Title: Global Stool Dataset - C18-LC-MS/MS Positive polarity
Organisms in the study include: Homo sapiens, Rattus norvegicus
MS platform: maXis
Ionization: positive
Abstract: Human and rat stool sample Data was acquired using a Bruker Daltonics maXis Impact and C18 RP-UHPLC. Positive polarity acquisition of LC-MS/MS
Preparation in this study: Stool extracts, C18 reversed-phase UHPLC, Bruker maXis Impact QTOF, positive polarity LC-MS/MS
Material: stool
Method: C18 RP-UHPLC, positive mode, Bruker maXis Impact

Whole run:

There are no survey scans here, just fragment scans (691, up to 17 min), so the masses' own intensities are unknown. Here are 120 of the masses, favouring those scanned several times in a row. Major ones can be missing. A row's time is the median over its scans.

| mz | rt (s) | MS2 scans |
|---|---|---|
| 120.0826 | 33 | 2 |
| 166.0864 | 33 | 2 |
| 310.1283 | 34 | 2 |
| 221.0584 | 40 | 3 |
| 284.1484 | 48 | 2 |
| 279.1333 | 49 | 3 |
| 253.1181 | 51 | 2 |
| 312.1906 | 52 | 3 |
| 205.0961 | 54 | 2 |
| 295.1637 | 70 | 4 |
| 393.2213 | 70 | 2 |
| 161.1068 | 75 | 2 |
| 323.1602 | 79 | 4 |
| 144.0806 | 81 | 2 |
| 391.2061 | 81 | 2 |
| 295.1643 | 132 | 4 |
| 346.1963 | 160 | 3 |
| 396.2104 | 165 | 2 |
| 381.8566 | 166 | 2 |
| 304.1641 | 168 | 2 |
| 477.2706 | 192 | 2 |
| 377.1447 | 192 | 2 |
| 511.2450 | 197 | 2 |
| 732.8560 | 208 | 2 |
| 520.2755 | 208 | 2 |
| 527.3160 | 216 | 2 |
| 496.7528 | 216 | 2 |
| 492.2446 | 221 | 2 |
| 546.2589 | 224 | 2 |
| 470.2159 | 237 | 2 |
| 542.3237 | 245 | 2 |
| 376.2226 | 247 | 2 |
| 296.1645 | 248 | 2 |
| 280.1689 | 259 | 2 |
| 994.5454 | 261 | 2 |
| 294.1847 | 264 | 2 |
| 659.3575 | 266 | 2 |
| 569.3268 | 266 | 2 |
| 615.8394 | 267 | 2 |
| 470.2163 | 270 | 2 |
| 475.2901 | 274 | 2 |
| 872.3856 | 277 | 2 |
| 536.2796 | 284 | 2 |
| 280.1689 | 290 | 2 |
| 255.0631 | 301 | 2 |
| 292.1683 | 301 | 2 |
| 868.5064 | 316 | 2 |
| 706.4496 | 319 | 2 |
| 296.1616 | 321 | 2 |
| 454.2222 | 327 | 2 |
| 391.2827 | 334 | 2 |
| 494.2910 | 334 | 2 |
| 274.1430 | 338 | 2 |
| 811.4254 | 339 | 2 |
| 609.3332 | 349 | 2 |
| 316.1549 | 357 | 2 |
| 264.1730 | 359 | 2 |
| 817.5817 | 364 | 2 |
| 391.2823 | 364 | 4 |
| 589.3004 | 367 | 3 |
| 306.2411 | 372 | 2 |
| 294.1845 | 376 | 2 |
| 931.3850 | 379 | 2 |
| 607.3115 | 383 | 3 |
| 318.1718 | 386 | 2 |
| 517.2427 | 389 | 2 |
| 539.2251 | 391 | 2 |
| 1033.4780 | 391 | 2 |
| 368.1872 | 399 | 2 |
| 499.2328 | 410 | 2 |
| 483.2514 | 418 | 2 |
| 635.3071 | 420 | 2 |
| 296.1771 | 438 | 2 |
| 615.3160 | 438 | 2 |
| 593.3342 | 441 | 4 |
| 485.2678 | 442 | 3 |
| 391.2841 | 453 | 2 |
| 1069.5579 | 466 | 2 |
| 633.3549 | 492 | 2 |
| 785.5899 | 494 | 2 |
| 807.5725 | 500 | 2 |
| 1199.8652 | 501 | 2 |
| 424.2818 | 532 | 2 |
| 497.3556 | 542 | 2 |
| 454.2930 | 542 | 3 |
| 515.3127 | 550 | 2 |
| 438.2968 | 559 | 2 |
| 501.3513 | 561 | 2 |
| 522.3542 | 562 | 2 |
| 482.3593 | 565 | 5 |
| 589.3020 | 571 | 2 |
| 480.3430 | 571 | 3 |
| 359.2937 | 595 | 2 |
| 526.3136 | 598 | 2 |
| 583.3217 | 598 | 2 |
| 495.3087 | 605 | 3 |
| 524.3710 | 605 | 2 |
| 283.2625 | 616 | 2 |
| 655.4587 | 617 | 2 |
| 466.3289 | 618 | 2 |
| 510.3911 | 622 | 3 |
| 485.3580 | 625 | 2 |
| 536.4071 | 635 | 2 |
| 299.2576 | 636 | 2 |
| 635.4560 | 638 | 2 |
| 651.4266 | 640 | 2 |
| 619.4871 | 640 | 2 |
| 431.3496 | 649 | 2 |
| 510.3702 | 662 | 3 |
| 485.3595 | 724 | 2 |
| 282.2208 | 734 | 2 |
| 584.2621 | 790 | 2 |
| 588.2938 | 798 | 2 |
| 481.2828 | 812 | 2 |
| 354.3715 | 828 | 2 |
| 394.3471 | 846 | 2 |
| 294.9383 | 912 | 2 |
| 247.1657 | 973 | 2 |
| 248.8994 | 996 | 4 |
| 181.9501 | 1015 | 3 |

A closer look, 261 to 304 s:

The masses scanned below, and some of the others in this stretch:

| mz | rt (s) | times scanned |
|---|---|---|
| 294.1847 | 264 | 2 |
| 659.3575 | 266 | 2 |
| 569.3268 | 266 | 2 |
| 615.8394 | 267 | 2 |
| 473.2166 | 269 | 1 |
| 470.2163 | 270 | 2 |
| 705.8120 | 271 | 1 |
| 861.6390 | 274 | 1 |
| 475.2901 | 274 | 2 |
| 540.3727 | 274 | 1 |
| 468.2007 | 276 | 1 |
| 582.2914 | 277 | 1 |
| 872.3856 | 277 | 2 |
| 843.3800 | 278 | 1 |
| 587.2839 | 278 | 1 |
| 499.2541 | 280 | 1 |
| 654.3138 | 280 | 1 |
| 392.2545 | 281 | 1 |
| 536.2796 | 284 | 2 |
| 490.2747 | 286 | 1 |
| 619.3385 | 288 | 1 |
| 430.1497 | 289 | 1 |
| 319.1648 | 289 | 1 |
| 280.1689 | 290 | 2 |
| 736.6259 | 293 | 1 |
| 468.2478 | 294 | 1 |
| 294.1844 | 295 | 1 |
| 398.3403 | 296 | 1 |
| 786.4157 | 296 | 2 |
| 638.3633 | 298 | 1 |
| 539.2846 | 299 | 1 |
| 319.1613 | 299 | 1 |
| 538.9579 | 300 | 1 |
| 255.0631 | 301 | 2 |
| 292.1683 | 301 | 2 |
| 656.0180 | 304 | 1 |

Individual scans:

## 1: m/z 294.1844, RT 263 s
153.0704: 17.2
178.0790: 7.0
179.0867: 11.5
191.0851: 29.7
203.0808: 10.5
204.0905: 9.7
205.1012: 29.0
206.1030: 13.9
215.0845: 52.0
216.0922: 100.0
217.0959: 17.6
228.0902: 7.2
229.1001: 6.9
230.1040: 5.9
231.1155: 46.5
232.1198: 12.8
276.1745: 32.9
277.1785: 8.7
[M+H]+ of C20H23NO; a weak lead is E-10-Hydroxyamitriptyline, CN(C)CCC=C1c2ccccc2CC(O)c2ccccc21 or something close to it. Class: Dibenzocycloheptenes.
Chance of each structure for C20H23NO [M+H]+:
- 0.29 E-10-Hydroxyamitriptyline, CN(C)CCC=C1c2ccccc2CC(O)c2ccccc21
- 0.09 CN(C)CCCC1(O)C=c2ccccc2=Cc2ccccc21
- 0.05 CN(C)CCCC1(O)c2ccccc2C=Cc2ccccc21
- 0.57 not listed
Peak assignments:
- m/z 191.0851 C15H11+
- m/z 205.1012 C16H13+ (loss of C4H11NO)
- m/z 216.0922 C17H12+•
- m/z 231.1155 C18H15+
- m/z 276.1745 C20H22N+ (loss of H2O)

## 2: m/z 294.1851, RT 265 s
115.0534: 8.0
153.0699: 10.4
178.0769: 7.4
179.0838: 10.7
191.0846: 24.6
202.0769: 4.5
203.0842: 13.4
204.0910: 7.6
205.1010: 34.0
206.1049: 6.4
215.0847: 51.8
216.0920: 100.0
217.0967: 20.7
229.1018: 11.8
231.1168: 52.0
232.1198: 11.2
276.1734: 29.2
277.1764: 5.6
[M+H]+ of C20H23NO; a weak lead is E-10-Hydroxyamitriptyline, CN(C)CCC=C1c2ccccc2CC(O)c2ccccc21 or something close to it.
Chance of each structure for C20H23NO [M+H]+:
- 0.29 E-10-Hydroxyamitriptyline, CN(C)CCC=C1c2ccccc2CC(O)c2ccccc21
- 0.09 CN(C)CCCC1(O)C=c2ccccc2=Cc2ccccc21
- 0.05 CN(C)CCCC1(O)c2ccccc2C=Cc2ccccc21
- 0.57 not listed
Peak assignments:
- m/z 115.0534 C9H7+
- m/z 153.0699 C12H9+
- m/z 179.0838 C14H11+
- m/z 191.0846 C15H11+
- m/z 205.1010 C16H13+ (loss of C4H11NO)
- m/z 216.0920 C17H12+•
- m/z 231.1168 C18H15+
- m/z 276.1734 C20H22N+ (loss of H2O)

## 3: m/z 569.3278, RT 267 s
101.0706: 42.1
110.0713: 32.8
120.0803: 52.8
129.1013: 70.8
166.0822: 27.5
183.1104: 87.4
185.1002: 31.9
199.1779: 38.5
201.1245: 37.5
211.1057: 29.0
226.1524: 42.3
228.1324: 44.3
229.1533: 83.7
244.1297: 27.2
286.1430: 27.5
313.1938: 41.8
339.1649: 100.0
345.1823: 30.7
Ion C26H45N6O8+, likely [M+H]+ of C26H44N6O8; structure open. This scan alone may not settle the call.
Chance of each structure for C26H44N6O8 [M+H]+:
- 0.07 CCC(C)C(NC(=O)C(CCC(N)=O)NC(=O)C(NC(=O)C1CCC(=O)N1)C(C)C)C(=O)NC(C(=O)O)C(C)C (in silico)
- 0.03 CC(C)CC(NC(=O)C(CCC(N)=O)NC(=O)C(NC(=O)C1CCC(=O)N1)C(C)C)C(=O)NC(C(=O)O)C(C)C (in silico)
- 0.90 not listed
Peak assignments:
- m/z 101.0706 C4H9N2O+
- m/z 110.0713 C5H8N3+
- m/z 120.0803 C8H10N+
- m/z 129.1013 C6H13N2O+
- m/z 166.0822 C4H12N3O4+
- m/z 183.1104 C7H13N5O+•
- m/z 201.1245 C12H15N3+•
- m/z 226.1524 C9H18N6O+•
- m/z 228.1324 C10H18N3O3+
- m/z 229.1533 C11H21N2O3+
- m/z 286.1430 C17H20NO3+
- m/z 339.1649 C15H23N4O5+

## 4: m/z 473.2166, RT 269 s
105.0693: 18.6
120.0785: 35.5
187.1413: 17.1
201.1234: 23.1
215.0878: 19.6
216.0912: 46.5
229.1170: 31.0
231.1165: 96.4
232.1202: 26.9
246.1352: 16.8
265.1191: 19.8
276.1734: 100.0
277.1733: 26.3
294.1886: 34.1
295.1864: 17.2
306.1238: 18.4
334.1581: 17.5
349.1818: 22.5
Low-mass fragments fit 105.0693 C8H9+. No confident formula. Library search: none.

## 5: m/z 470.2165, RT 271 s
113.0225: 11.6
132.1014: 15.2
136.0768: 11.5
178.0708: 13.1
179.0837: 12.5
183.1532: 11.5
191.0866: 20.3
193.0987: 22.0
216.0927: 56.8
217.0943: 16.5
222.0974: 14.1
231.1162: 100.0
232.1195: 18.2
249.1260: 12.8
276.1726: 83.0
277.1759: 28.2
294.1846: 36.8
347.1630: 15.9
Ion C26H32NO7+, likely [M+H]+ of C26H31NO7; structure open. This scan alone may not settle the call.
Chance of each structure for C26H31NO7 [M+H]+:
- 0.15 CN(C)CCC=C1c2ccccc2CC(OC2OC(C(=O)O)C(O)C(O)C2O)c2ccccc21 (in silico)
- 0.08 C[N+](C)(CCC=C1c2ccccc2CC(O)c2ccccc21)C1OC(C(=O)[O-])C(O)C(O)C1O
- 0.77 not listed
Peak assignments:
- m/z 113.0225 C5H5O3+
- m/z 132.1014 C6H14NO2+
- m/z 178.0708 C6H12NO5+
- m/z 179.0837 C14H11+
- m/z 216.0927 C17H12+•
- m/z 222.0974 C8H16NO6+
- m/z 231.1162 C18H15+
- m/z 249.1260 C18H17O+
- m/z 276.1726 C20H22N+
- m/z 294.1846 C20H24NO+
- m/z 347.1630 C23H23O3+

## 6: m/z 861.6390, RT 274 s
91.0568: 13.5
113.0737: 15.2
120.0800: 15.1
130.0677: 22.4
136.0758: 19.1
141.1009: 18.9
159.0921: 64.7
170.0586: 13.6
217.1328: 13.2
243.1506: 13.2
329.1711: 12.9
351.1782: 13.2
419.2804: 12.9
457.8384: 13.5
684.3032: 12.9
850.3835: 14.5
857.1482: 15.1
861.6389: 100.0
Low-mass fragments fit 136.0758 C8H10NO+, 120.0800 C8H10N+. No confident formula. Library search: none.

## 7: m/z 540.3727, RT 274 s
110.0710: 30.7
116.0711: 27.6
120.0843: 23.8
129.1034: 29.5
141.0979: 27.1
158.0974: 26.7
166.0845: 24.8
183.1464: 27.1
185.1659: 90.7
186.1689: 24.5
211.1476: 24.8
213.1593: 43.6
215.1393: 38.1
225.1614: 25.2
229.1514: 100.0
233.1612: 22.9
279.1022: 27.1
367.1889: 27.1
Low-mass fragments fit 116.0711 C5H10NO2+. No confident formula. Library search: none.

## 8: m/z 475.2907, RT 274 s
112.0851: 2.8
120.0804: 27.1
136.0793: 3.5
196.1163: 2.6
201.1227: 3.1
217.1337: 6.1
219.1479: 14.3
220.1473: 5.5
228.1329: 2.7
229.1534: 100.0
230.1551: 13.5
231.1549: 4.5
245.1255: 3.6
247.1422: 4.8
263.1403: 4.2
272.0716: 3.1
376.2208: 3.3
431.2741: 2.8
Ion C25H39N4O5+, likely [M+H]+ of C25H38N4O5; structure open.
Chance of each structure for C25H38N4O5 [M+H]+:
- 0.12 CCC(C)C(NC(=O)C1CCCN1C(=O)C(Cc1ccccc1)NC(=O)C(N)C(C)C)C(=O)O (in silico)
- 0.05 CC(C)CC(NC(=O)C1CCCN1C(=O)C(Cc1ccccc1)NC(=O)C(N)C(C)C)C(=O)O (in silico)
- 0.83 not listed
Peak assignments:
- m/z 120.0804 C8H10N+
- m/z 217.1337 C13H17N2O+
- m/z 219.1479 C13H19N2O+
- m/z 229.1534 C11H21N2O3+
- m/z 247.1422 C14H19N2O2+

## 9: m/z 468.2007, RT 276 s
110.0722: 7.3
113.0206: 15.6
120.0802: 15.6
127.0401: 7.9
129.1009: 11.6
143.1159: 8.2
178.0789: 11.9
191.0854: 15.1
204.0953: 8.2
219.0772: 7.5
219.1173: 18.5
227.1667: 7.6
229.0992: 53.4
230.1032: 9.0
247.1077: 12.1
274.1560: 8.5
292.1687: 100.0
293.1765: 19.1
Best ion formula, uncertain: C26H30NO7+.
Peak assignments:
- m/z 120.0802 C8H10N+
- m/z 191.0854 C15H11+
- m/z 219.1173 C17H15+
- m/z 229.0992 C18H13+
- m/z 292.1687 C20H22NO+
- m/z 293.1765 C20H23NO+•

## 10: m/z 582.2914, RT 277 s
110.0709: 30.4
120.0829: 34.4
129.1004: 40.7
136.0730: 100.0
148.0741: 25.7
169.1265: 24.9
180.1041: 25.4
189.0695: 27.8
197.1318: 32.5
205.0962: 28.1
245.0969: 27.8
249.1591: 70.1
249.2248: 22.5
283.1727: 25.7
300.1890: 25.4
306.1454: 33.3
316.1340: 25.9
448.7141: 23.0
Ion C30H40N5O7+, likely [M+H]+ of C30H39N5O7; structure open. This scan alone may not settle the call.
Chance of each structure for C30H39N5O7 [M+H]+:
- 0.08 CCC(C)C(NC(=O)C(N)Cc1ccc(O)cc1)C(=O)NC(C(=O)NC(Cc1c[nH]c2ccccc12)C(=O)O)C(C)O (in silico)
- 0.05 CC(C)CC(NC(=O)C(N)Cc1ccc(O)cc1)C(=O)NC(C(=O)NC(Cc1c[nH]c2ccccc12)C(=O)O)C(C)O (in silico)
- 0.87 not listed
Peak assignments:
- m/z 110.0709 C5H8N3+
- m/z 148.0741 C9H10NO+
- m/z 189.0695 C15H9+
- m/z 197.1318 C15H17+
- m/z 205.0962 C11H13N2O2+
- m/z 249.1591 C14H21N2O2+
- m/z 300.1890 C14H26N3O4+
- m/z 316.1340 C21H18NO2+

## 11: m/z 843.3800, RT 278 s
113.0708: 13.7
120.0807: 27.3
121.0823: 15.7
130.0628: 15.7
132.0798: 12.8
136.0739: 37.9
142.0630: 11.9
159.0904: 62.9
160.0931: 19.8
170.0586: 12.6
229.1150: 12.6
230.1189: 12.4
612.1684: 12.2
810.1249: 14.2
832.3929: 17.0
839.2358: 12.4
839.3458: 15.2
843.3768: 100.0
Best ion formula, uncertain: C46H51N8O8+.
Peak assignments:
- m/z 113.0708 C5H9N2O+
- m/z 120.0807 C8H10N+
- m/z 132.0798 C9H10N+
- m/z 136.0739 C6H8N4+•
- m/z 159.0904 C10H11N2+
- m/z 170.0586 C11H8NO+
- m/z 843.3768 C46H51N8O8+ (precursor)

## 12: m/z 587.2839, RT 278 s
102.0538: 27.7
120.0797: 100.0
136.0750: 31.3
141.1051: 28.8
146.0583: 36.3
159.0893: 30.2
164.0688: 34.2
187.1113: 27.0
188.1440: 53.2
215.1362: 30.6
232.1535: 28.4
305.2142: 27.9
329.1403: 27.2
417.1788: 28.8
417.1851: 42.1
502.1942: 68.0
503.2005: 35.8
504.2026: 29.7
Ion C33H39N4O6+, likely [M+H]+ of C33H38N4O6; structure open. This scan alone may not settle the call.
Peak assignments:
- m/z 102.0538 C4H8NO2+
- m/z 120.0797 C8H10N+
- m/z 136.0750 C8H10NO+
- m/z 187.1113 C13H15O+
- m/z 232.1535 C11H22NO4+
- m/z 305.2142 C22H27N+•
- m/z 417.1788 C25H25N2O4+
- m/z 417.1851 C30H25O2+
- m/z 502.1942 C28H28N3O6+ (loss of C5H11N)
- m/z 503.2005 C28H29N3O6+•
- m/z 504.2026 C32H28N2O4+•

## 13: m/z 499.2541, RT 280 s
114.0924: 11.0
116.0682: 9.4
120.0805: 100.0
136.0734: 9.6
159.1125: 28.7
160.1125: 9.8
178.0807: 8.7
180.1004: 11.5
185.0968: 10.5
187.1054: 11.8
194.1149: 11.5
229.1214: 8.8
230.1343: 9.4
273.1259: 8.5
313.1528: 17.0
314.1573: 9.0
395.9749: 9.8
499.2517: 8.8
Best ion formula, uncertain: C26H35N4O6+.
Peak assignments:
- m/z 120.0805 C8H10N+
- m/z 159.1125 C7H15N2O2+
- m/z 160.1125 C11H14N+
- m/z 178.0807 C5H12N3O4+
- m/z 180.1004 C10H14NO2+
- m/z 229.1214 C15H17O2+
- m/z 273.1259 C20H17O+
- m/z 313.1528 C18H21N2O3+
- m/z 499.2517 C26H35N4O6+ (precursor)

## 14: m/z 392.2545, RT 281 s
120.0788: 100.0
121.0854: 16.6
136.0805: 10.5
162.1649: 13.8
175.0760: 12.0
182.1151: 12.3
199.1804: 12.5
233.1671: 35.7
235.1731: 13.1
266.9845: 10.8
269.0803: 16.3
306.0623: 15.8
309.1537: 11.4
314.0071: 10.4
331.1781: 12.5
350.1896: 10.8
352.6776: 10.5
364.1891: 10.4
Best ion formula, uncertain: C21H34N3O4+. This scan alone may not settle the call.

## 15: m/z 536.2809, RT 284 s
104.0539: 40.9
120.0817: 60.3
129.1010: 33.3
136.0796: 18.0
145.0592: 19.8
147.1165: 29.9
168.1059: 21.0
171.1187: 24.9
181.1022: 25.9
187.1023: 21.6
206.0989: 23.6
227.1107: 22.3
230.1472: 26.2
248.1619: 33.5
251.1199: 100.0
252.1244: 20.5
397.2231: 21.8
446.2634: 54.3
Low-mass fragments fit 147.1165 C11H15+, 145.0592 C5H9N2O3+. No confident formula. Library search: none.

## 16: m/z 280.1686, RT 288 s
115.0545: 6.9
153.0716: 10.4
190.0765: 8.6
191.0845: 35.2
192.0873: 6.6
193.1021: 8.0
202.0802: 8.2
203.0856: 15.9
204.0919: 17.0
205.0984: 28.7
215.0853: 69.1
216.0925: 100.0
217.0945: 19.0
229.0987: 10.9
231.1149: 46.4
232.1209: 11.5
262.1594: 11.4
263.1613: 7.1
E-10-Hydroxynortriptyline, CNCCC=C1c2ccccc2CC(O)c2ccccc21 or a close isomer (C19H21NO, [M+H]+).
Chance of each structure for C19H21NO [M+H]+:
- 0.41 E-10-Hydroxynortriptyline, CNCCC=C1c2ccccc2CC(O)c2ccccc21
- 0.59 not listed
Peak assignments:
- m/z 115.0545 C9H7+
- m/z 191.0845 C15H11+ (loss of C4H11NO)
- m/z 203.0856 C16H11+
- m/z 204.0919 C16H12+•
- m/z 216.0925 C17H12+•
- m/z 231.1149 C18H15+
- m/z 262.1594 C19H20N+ (loss of H2O)

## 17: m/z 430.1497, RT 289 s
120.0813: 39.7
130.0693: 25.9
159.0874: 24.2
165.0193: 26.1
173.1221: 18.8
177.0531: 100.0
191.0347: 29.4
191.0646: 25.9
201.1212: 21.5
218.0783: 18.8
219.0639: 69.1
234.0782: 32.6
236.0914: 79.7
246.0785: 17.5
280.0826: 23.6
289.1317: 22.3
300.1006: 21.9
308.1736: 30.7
Best ion formula, uncertain: C22H24NO8+.
Peak assignments:
- m/z 120.0813 C8H10N+
- m/z 177.0531 C10H9O3+
- m/z 219.0639 C12H11O4+
- m/z 236.0914 C12H14NO4+
- m/z 289.1317 C16H19NO4+•
- m/z 300.1006 C20H14NO2+

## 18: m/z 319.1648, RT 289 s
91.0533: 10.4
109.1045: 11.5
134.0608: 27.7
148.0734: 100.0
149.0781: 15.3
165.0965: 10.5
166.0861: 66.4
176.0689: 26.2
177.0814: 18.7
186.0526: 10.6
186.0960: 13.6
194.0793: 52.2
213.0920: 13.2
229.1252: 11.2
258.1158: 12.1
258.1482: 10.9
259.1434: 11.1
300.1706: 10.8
Ion C17H23N2O4+, likely [M+H]+ of C17H22N2O4; structure open.
Peak assignments:
- m/z 91.0533 C7H7+
- m/z 166.0861 C9H12NO2+
- m/z 176.0689 C10H10NO2+
- m/z 194.0793 C10H12NO3+
- m/z 258.1482 C16H20NO2+ (loss of CH3NO2)
- m/z 259.1434 C15H19N2O2+ (loss of C2H4O2)

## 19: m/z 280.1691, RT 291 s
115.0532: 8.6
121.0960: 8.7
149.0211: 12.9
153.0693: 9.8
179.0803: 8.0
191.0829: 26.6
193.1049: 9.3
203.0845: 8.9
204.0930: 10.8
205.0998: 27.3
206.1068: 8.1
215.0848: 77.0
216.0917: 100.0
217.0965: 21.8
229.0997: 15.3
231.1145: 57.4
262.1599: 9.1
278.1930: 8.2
Ion formula C19H22NO+; adduct and structure open. Class: Dibenzocycloheptenes.
Peak assignments:
- m/z 115.0532 C9H7+
- m/z 153.0693 C12H9+
- m/z 203.0845 C16H11+
- m/z 204.0930 C16H12+•
- m/z 205.0998 C16H13+ (loss of C3H9NO)
- m/z 216.0917 C17H12+•
- m/z 231.1145 C18H15+

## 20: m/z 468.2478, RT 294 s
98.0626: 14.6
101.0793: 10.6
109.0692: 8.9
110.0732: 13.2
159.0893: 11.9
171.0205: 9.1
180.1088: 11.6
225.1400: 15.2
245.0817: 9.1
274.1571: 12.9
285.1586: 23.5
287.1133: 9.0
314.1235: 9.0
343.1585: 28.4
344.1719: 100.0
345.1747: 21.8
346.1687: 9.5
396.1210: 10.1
No confident formula. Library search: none.

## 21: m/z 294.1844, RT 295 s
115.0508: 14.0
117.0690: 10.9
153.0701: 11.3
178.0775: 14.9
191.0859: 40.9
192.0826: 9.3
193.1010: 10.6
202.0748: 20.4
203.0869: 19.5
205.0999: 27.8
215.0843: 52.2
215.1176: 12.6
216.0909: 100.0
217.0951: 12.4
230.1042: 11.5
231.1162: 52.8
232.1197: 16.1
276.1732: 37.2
Ion formula C20H24NO+; adduct and structure open. Some main peaks are unassigned, so the spectrum may be mixed.

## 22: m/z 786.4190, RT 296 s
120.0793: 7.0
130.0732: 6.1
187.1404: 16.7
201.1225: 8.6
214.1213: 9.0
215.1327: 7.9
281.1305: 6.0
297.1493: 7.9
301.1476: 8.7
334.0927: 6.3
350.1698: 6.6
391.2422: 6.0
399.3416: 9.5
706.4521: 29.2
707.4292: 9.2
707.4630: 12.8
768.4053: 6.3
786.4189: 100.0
Precursor loses H2O to 768.4053, HPO3 to 706.4521. No confident formula. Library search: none.

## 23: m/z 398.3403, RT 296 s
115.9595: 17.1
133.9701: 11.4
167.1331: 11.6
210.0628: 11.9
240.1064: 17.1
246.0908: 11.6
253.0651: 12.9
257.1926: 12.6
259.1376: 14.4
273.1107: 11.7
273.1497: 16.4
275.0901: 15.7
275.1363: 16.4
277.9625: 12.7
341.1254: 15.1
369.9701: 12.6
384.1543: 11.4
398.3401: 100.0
Best ion formula, uncertain: C27H44NO+. This scan alone may not settle the call. Some main peaks are unassigned, so the spectrum may be mixed.

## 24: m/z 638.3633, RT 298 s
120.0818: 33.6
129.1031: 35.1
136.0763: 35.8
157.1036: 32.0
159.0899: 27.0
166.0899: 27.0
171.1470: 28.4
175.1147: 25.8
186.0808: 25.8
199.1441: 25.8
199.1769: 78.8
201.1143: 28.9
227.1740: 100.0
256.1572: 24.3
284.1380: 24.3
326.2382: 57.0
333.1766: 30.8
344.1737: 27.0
No confident formula. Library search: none.

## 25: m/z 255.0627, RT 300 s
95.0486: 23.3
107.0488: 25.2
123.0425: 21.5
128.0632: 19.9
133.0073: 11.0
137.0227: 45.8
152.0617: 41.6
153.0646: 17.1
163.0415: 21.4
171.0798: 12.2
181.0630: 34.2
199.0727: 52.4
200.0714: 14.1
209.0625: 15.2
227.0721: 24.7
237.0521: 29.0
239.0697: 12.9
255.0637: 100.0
Best ion formula, uncertain: C13H12NaO4+.
Peak assignments:
- m/z 95.0486 C6H7O+
- m/z 107.0488 C7H7O+
- m/z 123.0425 C7H7O2+
- m/z 137.0227 C7H5O3+
- m/z 152.0617 C12H8+•
- m/z 171.0798 C12H11O+ (loss of CHNaO3)
- m/z 181.0630 C13H9O+
- m/z 199.0727 C11H12NaO2+ (loss of C2O2)
- m/z 237.0521 C13H10NaO3+ (loss of H2O)
- m/z 255.0637 C13H12NaO4+ (precursor)

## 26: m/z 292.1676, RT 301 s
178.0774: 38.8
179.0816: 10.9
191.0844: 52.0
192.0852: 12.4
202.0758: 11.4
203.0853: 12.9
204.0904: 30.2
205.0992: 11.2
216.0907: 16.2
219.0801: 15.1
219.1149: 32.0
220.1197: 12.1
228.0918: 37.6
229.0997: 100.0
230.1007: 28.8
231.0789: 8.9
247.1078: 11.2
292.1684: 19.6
Ion formula C20H22NO+; adduct and structure open.
Peak assignments:
- m/z 178.0774 C14H10+•
- m/z 191.0844 C15H11+
- m/z 202.0758 C16H10+•
- m/z 203.0853 C16H11+ (loss of C4H11NO)
- m/z 205.0992 C16H13+ (loss of C4H9NO)
- m/z 219.0801 C16H11O+ (loss of C4H11N)
- m/z 219.1149 C17H15+ (loss of C3H7NO)
- m/z 228.0918 C18H12+•
- m/z 229.0997 C18H13+
- m/z 292.1684 C20H22NO+ (precursor)

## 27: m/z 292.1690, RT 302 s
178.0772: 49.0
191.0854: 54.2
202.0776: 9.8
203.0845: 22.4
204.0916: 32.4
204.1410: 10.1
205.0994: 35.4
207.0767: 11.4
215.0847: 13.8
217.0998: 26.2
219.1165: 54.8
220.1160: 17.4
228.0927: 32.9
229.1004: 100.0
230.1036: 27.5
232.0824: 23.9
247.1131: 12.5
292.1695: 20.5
Ion formula C20H22NO+; adduct and structure open.
Peak assignments:
- m/z 178.0772 C14H10+•
- m/z 191.0854 C15H11+
- m/z 203.0845 C16H11+ (loss of C4H11NO)
- m/z 204.0916 C16H12+•
- m/z 205.0994 C16H13+ (loss of C4H9NO)
- m/z 215.0847 C17H11+
- m/z 217.0998 C17H13+ (loss of C3H9NO)
- m/z 219.1165 C17H15+ (loss of C3H7NO)
- m/z 228.0927 C18H12+•
- m/z 229.1004 C18H13+
- m/z 292.1695 C20H22NO+ (precursor)

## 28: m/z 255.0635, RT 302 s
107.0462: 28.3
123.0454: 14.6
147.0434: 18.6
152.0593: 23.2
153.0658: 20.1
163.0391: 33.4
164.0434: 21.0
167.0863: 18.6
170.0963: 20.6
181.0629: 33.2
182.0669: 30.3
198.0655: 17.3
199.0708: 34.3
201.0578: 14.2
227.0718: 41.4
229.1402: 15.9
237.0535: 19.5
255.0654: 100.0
Best ion formula, uncertain: C15H11O4+. Some main peaks are unassigned, so the spectrum may be mixed.

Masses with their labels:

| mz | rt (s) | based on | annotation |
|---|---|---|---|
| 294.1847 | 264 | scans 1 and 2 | tentatively E-10-Hydroxyamitriptyline or an isomer, C20H23NO [M+H]+ |
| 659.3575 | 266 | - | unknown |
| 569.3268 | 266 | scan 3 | probably C26H44N6O8 [M+H]+ |
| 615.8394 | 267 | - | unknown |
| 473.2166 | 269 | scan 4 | unknown |
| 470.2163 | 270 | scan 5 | probably C26H31NO7 [M+H]+ |
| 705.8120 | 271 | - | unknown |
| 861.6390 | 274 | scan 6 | unknown |
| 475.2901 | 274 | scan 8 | probably C25H38N4O5 [M+H]+ |
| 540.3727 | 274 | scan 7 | unknown |
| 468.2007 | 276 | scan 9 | tentatively C26H30NO7+ |
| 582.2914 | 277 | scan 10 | probably C30H39N5O7 [M+H]+ |
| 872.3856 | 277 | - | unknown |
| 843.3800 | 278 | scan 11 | tentatively C46H51N8O8+ |
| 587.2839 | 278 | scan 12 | probably C33H38N4O6 [M+H]+ |
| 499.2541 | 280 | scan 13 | tentatively C26H35N4O6+ |
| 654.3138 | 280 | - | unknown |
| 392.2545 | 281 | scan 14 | tentatively C21H34N3O4+ |
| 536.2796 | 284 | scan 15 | unknown |
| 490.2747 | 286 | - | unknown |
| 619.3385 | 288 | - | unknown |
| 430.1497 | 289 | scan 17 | tentatively C22H24NO8+ |
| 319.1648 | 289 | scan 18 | probably C17H22N2O4 [M+H]+ |
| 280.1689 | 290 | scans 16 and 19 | E-10-Hydroxynortriptyline or an isomer, C19H21NO [M+H]+ |
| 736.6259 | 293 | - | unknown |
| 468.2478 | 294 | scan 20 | unknown |
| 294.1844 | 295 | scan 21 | probably C20H24NO+ (the spectrum may be mixed) |
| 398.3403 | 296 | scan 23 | tentatively C27H44NO+ (the spectrum may be mixed) |
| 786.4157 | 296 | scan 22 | unknown |
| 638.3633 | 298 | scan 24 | unknown |
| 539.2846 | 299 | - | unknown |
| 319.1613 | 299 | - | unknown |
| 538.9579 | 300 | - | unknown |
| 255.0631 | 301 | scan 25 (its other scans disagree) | tentatively C13H12NaO4+ |
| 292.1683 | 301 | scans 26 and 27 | C20H22NO+ |
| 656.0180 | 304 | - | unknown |